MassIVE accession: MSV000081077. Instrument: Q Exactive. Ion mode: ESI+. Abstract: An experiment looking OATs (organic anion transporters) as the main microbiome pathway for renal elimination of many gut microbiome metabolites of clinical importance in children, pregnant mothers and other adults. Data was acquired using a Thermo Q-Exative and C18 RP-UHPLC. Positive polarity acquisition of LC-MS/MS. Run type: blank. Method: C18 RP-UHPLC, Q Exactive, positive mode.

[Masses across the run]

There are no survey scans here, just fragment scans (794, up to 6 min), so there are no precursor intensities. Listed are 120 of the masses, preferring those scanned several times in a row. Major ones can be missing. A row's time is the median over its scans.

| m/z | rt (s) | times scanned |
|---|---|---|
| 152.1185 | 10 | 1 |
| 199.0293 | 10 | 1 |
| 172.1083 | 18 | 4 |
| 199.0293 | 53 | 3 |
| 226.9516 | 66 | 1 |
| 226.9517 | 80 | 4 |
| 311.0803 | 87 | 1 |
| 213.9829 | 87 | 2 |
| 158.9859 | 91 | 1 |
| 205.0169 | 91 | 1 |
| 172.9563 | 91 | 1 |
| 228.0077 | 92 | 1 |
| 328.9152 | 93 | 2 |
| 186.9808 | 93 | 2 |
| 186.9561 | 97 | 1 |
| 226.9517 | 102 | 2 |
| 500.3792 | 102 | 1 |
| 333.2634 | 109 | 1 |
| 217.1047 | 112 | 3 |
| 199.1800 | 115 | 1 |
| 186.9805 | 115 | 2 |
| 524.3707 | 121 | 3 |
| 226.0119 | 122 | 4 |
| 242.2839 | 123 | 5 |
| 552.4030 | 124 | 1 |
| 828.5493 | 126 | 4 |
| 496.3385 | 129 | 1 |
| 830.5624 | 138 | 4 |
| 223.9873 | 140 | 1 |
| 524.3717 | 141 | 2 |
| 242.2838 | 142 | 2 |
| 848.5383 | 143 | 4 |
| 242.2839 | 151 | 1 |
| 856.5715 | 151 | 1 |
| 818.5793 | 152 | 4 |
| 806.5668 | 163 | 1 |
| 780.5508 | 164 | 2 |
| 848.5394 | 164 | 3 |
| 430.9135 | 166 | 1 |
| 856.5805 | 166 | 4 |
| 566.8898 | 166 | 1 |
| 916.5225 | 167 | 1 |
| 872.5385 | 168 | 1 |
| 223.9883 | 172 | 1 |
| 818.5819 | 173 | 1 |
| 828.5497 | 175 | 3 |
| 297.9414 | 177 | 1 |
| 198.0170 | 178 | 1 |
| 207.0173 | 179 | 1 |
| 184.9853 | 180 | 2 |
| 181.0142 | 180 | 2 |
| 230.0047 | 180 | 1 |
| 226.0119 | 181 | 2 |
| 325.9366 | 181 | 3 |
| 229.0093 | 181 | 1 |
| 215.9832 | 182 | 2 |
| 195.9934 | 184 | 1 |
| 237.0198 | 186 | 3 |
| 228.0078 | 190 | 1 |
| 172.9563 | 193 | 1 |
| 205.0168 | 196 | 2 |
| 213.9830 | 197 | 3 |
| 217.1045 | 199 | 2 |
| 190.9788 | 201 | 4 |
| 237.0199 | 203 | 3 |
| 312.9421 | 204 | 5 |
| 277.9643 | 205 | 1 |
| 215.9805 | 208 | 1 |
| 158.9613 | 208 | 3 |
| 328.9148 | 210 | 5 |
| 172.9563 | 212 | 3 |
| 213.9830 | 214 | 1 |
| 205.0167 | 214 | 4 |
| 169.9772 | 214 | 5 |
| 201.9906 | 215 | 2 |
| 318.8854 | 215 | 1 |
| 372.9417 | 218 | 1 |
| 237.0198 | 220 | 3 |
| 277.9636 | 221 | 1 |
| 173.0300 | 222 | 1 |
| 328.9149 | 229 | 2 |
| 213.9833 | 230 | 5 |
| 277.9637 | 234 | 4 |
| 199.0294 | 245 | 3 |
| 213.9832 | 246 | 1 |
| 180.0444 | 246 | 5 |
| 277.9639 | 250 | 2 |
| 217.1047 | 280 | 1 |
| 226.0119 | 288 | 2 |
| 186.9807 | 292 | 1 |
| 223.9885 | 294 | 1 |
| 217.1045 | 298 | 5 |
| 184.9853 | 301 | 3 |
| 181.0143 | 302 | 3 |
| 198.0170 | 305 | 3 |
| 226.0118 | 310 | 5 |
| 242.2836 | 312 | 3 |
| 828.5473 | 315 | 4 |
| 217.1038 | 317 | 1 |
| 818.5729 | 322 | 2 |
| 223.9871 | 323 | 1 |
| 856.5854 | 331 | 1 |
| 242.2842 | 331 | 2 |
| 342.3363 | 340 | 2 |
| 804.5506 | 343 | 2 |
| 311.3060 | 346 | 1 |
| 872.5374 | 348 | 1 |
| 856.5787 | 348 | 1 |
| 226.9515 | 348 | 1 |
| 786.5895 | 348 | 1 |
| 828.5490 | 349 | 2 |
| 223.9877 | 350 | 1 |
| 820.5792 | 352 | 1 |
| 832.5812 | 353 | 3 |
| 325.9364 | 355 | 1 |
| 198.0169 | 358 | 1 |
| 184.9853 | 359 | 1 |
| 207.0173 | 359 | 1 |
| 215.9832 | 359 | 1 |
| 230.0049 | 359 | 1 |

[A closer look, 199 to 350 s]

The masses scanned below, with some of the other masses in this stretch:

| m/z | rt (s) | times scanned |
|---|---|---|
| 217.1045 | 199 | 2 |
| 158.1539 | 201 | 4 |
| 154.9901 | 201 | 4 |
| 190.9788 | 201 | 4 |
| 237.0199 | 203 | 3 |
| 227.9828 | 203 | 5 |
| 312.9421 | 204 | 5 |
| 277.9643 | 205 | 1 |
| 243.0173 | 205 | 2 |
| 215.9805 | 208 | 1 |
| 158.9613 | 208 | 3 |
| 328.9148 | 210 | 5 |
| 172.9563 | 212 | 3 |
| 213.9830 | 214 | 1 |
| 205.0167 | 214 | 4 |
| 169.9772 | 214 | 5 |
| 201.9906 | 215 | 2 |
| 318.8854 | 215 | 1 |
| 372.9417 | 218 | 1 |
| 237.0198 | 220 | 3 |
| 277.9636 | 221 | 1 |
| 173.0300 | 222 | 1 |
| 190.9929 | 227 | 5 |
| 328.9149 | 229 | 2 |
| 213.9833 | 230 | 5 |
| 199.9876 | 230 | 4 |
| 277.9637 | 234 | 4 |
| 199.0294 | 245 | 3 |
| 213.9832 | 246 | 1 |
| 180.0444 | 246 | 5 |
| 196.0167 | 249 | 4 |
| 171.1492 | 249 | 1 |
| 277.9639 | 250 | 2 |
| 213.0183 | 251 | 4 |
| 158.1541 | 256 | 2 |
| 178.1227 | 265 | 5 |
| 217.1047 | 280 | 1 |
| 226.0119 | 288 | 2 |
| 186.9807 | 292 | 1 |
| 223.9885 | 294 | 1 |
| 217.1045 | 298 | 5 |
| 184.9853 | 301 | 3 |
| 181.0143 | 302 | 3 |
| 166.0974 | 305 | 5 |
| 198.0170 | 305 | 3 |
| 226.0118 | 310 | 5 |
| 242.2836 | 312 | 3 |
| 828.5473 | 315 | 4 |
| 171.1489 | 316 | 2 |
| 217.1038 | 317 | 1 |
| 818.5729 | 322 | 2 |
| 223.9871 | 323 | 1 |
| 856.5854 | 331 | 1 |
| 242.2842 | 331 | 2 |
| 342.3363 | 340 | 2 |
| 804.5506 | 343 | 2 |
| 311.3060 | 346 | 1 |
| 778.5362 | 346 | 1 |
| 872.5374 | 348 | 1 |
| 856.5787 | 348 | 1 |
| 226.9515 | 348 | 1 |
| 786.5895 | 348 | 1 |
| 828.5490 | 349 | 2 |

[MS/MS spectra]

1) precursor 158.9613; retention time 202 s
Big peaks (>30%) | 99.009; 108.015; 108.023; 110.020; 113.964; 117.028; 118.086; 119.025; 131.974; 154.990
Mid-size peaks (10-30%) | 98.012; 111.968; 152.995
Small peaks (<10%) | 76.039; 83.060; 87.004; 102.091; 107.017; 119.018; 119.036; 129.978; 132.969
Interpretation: No annotation.

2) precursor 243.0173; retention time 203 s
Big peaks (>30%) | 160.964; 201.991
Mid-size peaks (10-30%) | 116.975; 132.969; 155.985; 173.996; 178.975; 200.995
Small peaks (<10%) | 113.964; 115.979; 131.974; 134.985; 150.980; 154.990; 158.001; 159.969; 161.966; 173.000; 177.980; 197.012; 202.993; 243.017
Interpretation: Likely inorganic or metal-containing ion. (p = 0.80)

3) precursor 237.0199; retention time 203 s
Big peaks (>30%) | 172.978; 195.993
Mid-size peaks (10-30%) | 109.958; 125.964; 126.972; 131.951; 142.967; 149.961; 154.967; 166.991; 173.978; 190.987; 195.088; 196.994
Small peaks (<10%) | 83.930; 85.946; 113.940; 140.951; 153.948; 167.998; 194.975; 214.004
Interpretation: Likely inorganic or metal-containing ion. (p = 0.80)

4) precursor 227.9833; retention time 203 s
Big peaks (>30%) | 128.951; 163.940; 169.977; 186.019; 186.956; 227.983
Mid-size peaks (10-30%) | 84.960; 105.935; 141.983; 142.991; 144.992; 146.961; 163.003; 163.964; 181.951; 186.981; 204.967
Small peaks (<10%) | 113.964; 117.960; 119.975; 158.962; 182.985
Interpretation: Likely inorganic or metal-containing ion. (p = 0.80)

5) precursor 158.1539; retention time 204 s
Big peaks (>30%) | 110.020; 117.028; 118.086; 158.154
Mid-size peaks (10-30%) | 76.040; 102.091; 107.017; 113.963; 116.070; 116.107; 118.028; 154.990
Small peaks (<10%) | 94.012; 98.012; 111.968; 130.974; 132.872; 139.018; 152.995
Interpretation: Best ion formula, uncertain: C9H20NO+. Much of the strong signal is not assigned to this ion.

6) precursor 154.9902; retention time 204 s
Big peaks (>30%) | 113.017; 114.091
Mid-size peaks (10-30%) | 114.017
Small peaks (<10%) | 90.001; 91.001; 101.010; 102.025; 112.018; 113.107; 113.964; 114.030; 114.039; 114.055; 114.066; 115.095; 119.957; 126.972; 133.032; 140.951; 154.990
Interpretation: Unassigned.

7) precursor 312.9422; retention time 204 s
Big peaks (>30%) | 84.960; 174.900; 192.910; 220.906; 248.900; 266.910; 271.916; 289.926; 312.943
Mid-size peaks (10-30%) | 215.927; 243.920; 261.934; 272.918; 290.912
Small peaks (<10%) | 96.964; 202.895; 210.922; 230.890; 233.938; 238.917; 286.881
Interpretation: Likely inorganic or metal-containing ion. (p = 0.80)

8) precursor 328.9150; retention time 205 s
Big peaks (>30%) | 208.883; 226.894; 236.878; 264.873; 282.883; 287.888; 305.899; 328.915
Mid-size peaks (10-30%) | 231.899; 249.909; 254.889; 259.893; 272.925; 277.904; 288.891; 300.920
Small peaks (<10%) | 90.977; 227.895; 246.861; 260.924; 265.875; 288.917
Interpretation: Likely inorganic or metal-containing ion. (p = 0.80)

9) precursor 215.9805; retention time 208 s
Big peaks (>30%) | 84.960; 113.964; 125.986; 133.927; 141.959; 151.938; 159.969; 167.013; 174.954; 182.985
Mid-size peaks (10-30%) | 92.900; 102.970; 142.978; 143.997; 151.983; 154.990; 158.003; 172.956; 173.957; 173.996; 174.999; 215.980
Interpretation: Likely inorganic or metal-containing ion. (p = 0.80)

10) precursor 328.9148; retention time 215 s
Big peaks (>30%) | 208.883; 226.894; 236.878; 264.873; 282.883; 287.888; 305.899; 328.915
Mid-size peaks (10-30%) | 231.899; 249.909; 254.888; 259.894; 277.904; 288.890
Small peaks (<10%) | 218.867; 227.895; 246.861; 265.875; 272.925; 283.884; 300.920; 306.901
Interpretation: Likely inorganic or metal-containing ion. (p = 0.80)

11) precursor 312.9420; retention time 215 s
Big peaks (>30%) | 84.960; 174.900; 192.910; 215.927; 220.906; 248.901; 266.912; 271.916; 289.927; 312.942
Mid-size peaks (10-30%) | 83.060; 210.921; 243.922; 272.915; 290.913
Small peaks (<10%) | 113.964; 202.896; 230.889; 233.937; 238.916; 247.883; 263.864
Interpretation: Likely inorganic or metal-containing ion. (p = 0.80)

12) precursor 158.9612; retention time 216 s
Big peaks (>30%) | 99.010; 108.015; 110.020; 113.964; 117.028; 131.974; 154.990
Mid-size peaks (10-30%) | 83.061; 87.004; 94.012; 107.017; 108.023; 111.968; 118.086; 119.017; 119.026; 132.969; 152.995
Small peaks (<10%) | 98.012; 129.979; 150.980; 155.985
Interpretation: No annotation.

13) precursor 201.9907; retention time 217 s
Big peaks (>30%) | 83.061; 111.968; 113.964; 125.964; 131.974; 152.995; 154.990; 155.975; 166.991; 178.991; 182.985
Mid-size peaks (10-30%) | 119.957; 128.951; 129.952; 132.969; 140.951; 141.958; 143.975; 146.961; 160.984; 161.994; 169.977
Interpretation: Likely inorganic or metal-containing ion. (p = 0.80)

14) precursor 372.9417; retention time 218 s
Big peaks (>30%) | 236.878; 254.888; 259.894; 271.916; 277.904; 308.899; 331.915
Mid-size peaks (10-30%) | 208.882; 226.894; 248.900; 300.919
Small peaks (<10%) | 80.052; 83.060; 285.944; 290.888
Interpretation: Likely inorganic or metal-containing ion. (p = 0.80)

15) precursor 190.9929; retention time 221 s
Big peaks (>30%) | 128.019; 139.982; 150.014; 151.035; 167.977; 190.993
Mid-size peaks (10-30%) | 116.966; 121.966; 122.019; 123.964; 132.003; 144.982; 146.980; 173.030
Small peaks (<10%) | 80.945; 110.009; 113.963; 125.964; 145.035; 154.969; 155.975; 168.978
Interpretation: Likely inorganic or metal-containing ion. A better scan would help confirm this. (p = 0.78)

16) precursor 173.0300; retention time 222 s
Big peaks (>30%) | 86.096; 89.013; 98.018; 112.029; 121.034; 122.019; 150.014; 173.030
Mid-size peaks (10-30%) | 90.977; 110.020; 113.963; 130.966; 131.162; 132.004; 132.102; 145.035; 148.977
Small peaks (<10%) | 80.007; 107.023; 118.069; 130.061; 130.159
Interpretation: Neutral losses: CO to 145.035.

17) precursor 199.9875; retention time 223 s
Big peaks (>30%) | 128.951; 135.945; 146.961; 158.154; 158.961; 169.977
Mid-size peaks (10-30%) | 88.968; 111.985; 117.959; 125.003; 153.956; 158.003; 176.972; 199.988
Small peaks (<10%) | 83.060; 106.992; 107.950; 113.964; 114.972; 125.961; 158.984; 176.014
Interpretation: Probably not a sample metabolite as such: iron adduct ion, FeC5H8N2O3+. (p = 0.93)

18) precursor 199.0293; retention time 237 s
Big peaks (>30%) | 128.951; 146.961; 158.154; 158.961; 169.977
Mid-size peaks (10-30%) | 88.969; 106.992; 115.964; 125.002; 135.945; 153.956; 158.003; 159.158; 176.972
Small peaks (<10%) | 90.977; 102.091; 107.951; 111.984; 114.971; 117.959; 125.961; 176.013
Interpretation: Probably not a sample metabolite as such: iron adduct ion, FeC7H13NO2+. (p = 0.97)

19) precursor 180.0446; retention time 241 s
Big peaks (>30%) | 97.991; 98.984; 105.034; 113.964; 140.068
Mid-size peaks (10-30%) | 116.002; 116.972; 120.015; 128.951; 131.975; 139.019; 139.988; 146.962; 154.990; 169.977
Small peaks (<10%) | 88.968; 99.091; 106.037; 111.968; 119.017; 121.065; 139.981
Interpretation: Probably not a sample metabolite as such: calcium adduct ion, CaC6H10N3O+. A better scan would help confirm this. (p = 0.72)

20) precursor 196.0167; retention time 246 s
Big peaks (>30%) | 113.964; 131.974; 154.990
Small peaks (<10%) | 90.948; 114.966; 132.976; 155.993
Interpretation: Likely inorganic or metal-containing ion. (p = 0.80)

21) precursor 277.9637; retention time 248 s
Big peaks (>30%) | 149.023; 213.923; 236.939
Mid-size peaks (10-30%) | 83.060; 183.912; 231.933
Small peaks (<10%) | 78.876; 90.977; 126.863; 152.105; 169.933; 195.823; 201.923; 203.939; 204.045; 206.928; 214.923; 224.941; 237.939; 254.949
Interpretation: Likely inorganic or metal-containing ion. (p = 0.80)

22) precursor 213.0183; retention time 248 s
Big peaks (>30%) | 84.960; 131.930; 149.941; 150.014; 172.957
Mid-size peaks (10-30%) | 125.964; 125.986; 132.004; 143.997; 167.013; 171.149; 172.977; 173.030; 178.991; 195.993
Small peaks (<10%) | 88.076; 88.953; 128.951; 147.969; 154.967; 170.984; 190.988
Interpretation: Neutral losses: CH2O2 to 167.013.

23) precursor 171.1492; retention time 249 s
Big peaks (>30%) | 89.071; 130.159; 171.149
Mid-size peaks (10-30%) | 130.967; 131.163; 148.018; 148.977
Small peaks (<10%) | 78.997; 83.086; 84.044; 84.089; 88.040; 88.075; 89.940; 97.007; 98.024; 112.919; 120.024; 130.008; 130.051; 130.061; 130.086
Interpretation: Best ion formula, uncertain: C9H19N2O+. This spectrum alone may not be enough to confirm it. Much of the strong signal is not assigned to this ion.

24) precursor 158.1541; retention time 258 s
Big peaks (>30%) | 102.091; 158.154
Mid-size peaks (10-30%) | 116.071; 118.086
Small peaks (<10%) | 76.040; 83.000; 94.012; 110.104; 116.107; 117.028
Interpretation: Ion C9H20NO+, likely [M+H]+ of C9H19NO; structure open.

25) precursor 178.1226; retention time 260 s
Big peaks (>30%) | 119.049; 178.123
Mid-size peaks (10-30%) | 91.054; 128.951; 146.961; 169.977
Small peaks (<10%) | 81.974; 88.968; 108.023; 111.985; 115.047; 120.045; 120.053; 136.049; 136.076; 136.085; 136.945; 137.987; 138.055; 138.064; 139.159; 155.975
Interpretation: The ion is C11H16NO+. A better scan would help confirm this. (p = 0.98).
Assigned peaks:
  178.123: C11H16NO+ precursor
  136.076: C8H10NO+ (C3H6 lost)
  120.045: C7H6NO+ (C4H10 lost)
  119.049: C8H7O+ (C3H9N lost)
  91.054: C7H7+ (C4H9NO lost)

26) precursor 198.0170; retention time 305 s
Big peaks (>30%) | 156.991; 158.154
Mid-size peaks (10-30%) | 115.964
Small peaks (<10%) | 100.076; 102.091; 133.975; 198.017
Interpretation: No annotation.

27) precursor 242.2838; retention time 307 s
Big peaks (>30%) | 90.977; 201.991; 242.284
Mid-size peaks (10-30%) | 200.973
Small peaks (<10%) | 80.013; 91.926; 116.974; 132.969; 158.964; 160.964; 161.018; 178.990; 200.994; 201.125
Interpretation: Best ion formula, uncertain: C16H36N+. Much of the strong signal is not assigned to this ion.

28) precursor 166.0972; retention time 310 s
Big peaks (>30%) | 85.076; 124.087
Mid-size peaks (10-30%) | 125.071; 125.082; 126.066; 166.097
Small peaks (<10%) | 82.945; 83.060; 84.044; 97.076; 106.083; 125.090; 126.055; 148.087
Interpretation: Ion C8H12N3O+, likely [M+H]+ of C8H11N3O; structure open. (p = 0.86).
Chance of each structure for C8H11N3O [M+H]+:
  N-(2,5-dimethylpyrimidin-4-yl)acetamide, CC(=O)Nc1nc(C)ncc1C (in silico), p=0.09
  CC(=O)Nc1cnc(C)nc1C (in silico), p=0.04
  CC(=O)Nc1nc(C)cnc1C (in silico), p=0.04
  not listed, p=0.83
Assigned peaks:
  166.097: C8H12N3O+ precursor
  148.087: C8H10N3+ (H2O lost)
  126.066: C5H8N3O+ (C3H4 lost)
  125.071: C6H9N2O+ (C2H3N lost)
  124.087: C6H10N3+ (C2H2O lost)
  85.076: C4H9N2+ (C4H3NO lost)
  84.044: C4H6NO+ (C4H6N2 lost)
  83.060: C4H7N2+ (C4H5NO lost)

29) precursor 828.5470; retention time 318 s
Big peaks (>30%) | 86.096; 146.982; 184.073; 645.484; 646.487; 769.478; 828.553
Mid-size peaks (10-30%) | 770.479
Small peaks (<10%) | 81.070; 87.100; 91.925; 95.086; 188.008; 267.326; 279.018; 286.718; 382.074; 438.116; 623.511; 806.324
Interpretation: Best ion formula, uncertain: C46H80NNaO8P+. (p = 0.63).
Assigned peaks:
  828.553: C46H80NNaO8P+ precursor
  769.478: C43H71NaO8P+ (C3H9N lost)
  188.008: C4H8NNaO4P+
  146.982: C2H5NaO4P+
  95.086: C7H11+
  86.096: C5H12N+
  81.070: C6H9+

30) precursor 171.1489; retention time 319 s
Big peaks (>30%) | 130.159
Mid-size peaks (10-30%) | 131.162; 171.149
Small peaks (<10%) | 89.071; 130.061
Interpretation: Best ion formula, uncertain: C9H19N2O+. This spectrum alone may not be enough to confirm it. Much of the strong signal is not assigned to this ion.

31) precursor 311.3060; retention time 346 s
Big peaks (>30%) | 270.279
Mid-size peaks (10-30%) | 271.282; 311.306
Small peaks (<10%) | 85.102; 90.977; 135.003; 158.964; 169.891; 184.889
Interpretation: Best ion formula, uncertain: C19H39N2O+. (p = 0.70).
Assigned peaks:
  311.306: C19H39N2O+ precursor
  270.279: C17H36NO+ (C2H3N lost)

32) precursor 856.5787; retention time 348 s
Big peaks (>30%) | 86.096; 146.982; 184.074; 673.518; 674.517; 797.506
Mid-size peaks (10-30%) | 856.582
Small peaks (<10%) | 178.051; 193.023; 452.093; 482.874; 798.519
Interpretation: Best ion formula, uncertain: C48H84NNaO8P+. A better scan would help confirm this. (p = 0.83).
Assigned peaks:
  856.582: C48H84NNaO8P+ precursor
  797.506: C45H75NaO8P+ (C3H9N lost)
  193.023: C4H11NaO5P+
  178.051: C9H8NO3+
  146.982: C2H5NaO4P+
  86.096: C5H12N+

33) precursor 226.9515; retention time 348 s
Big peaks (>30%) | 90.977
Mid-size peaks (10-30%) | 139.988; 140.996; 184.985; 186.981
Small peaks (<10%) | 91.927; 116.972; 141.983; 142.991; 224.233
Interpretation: Likely salt cluster ion. (p = 0.80)

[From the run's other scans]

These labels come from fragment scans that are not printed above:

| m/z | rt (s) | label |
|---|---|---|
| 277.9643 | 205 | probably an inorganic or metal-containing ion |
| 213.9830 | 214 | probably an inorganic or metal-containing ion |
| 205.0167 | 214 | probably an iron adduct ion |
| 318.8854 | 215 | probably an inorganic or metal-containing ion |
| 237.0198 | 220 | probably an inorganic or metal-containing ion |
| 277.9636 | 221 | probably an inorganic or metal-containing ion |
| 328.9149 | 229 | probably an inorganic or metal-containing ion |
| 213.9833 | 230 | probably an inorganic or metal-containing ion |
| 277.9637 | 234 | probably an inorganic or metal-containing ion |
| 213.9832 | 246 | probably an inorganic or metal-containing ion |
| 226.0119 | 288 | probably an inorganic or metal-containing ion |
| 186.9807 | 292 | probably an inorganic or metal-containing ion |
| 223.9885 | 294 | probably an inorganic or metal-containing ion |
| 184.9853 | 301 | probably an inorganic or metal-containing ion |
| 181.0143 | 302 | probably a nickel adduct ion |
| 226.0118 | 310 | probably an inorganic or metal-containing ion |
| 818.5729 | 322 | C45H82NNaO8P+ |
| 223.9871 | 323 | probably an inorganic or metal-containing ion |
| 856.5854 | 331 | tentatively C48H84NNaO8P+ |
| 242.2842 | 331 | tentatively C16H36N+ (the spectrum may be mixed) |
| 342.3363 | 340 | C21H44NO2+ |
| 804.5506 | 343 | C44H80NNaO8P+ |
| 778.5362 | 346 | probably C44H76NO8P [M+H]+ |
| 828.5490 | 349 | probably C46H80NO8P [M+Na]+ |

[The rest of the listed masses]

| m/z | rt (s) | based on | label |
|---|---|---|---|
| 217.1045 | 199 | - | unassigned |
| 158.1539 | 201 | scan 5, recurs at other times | tentatively C9H20NO+ (the spectrum may be mixed) (perhaps background, or a peak's tail) |
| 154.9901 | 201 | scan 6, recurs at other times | unassigned (perhaps background, or a peak's tail) |
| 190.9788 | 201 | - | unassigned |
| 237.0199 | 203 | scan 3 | probably an inorganic or metal-containing ion |
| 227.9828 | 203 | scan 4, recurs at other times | probably an inorganic or metal-containing ion (perhaps background, or a peak's tail) |
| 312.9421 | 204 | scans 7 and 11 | probably an inorganic or metal-containing ion |
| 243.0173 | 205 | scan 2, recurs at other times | probably an inorganic or metal-containing ion (perhaps background, or a peak's tail) |
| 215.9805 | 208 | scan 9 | probably an inorganic or metal-containing ion |
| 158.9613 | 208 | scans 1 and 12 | unassigned |
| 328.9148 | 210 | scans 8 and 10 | probably an inorganic or metal-containing ion |
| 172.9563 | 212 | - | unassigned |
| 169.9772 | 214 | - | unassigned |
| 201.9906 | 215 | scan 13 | probably an inorganic or metal-containing ion |
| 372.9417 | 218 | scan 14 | probably an inorganic or metal-containing ion |
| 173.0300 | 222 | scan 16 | unassigned |
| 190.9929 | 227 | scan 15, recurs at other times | probably an inorganic or metal-containing ion (perhaps background, or a peak's tail) |
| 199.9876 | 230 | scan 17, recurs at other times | probably an iron adduct ion (perhaps background, or a peak's tail) |
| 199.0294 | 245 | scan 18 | probably an iron adduct ion |
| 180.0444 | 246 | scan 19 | probably a calcium adduct ion |
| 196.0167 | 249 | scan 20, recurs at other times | probably an inorganic or metal-containing ion (perhaps background, or a peak's tail) |
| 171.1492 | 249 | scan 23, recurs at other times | tentatively C9H19N2O+ (the spectrum may be mixed) (perhaps background, or a peak's tail) |
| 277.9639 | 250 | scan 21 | probably an inorganic or metal-containing ion |
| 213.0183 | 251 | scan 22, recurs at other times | unassigned (perhaps background, or a peak's tail) |
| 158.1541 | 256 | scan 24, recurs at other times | probably C9H19NO [M+H]+ (perhaps background, or a peak's tail) |
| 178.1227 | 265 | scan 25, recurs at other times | probably C11H16NO+ (perhaps background, or a peak's tail) |
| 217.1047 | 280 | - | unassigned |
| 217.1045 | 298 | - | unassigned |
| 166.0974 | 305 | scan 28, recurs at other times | probably C8H11N3O [M+H]+ (perhaps background, or a peak's tail) |
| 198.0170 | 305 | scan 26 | unassigned |
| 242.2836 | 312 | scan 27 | tentatively C16H36N+ (the spectrum may be mixed) |
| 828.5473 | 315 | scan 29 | tentatively C46H80NNaO8P+ |
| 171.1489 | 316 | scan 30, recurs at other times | tentatively C9H19N2O+ (the spectrum may be mixed) (perhaps background, or a peak's tail) |
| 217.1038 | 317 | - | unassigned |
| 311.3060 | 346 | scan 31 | tentatively C19H39N2O+ |
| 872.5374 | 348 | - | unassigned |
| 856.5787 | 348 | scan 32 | tentatively C48H84NNaO8P+ |
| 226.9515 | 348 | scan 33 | probably a salt cluster ion |
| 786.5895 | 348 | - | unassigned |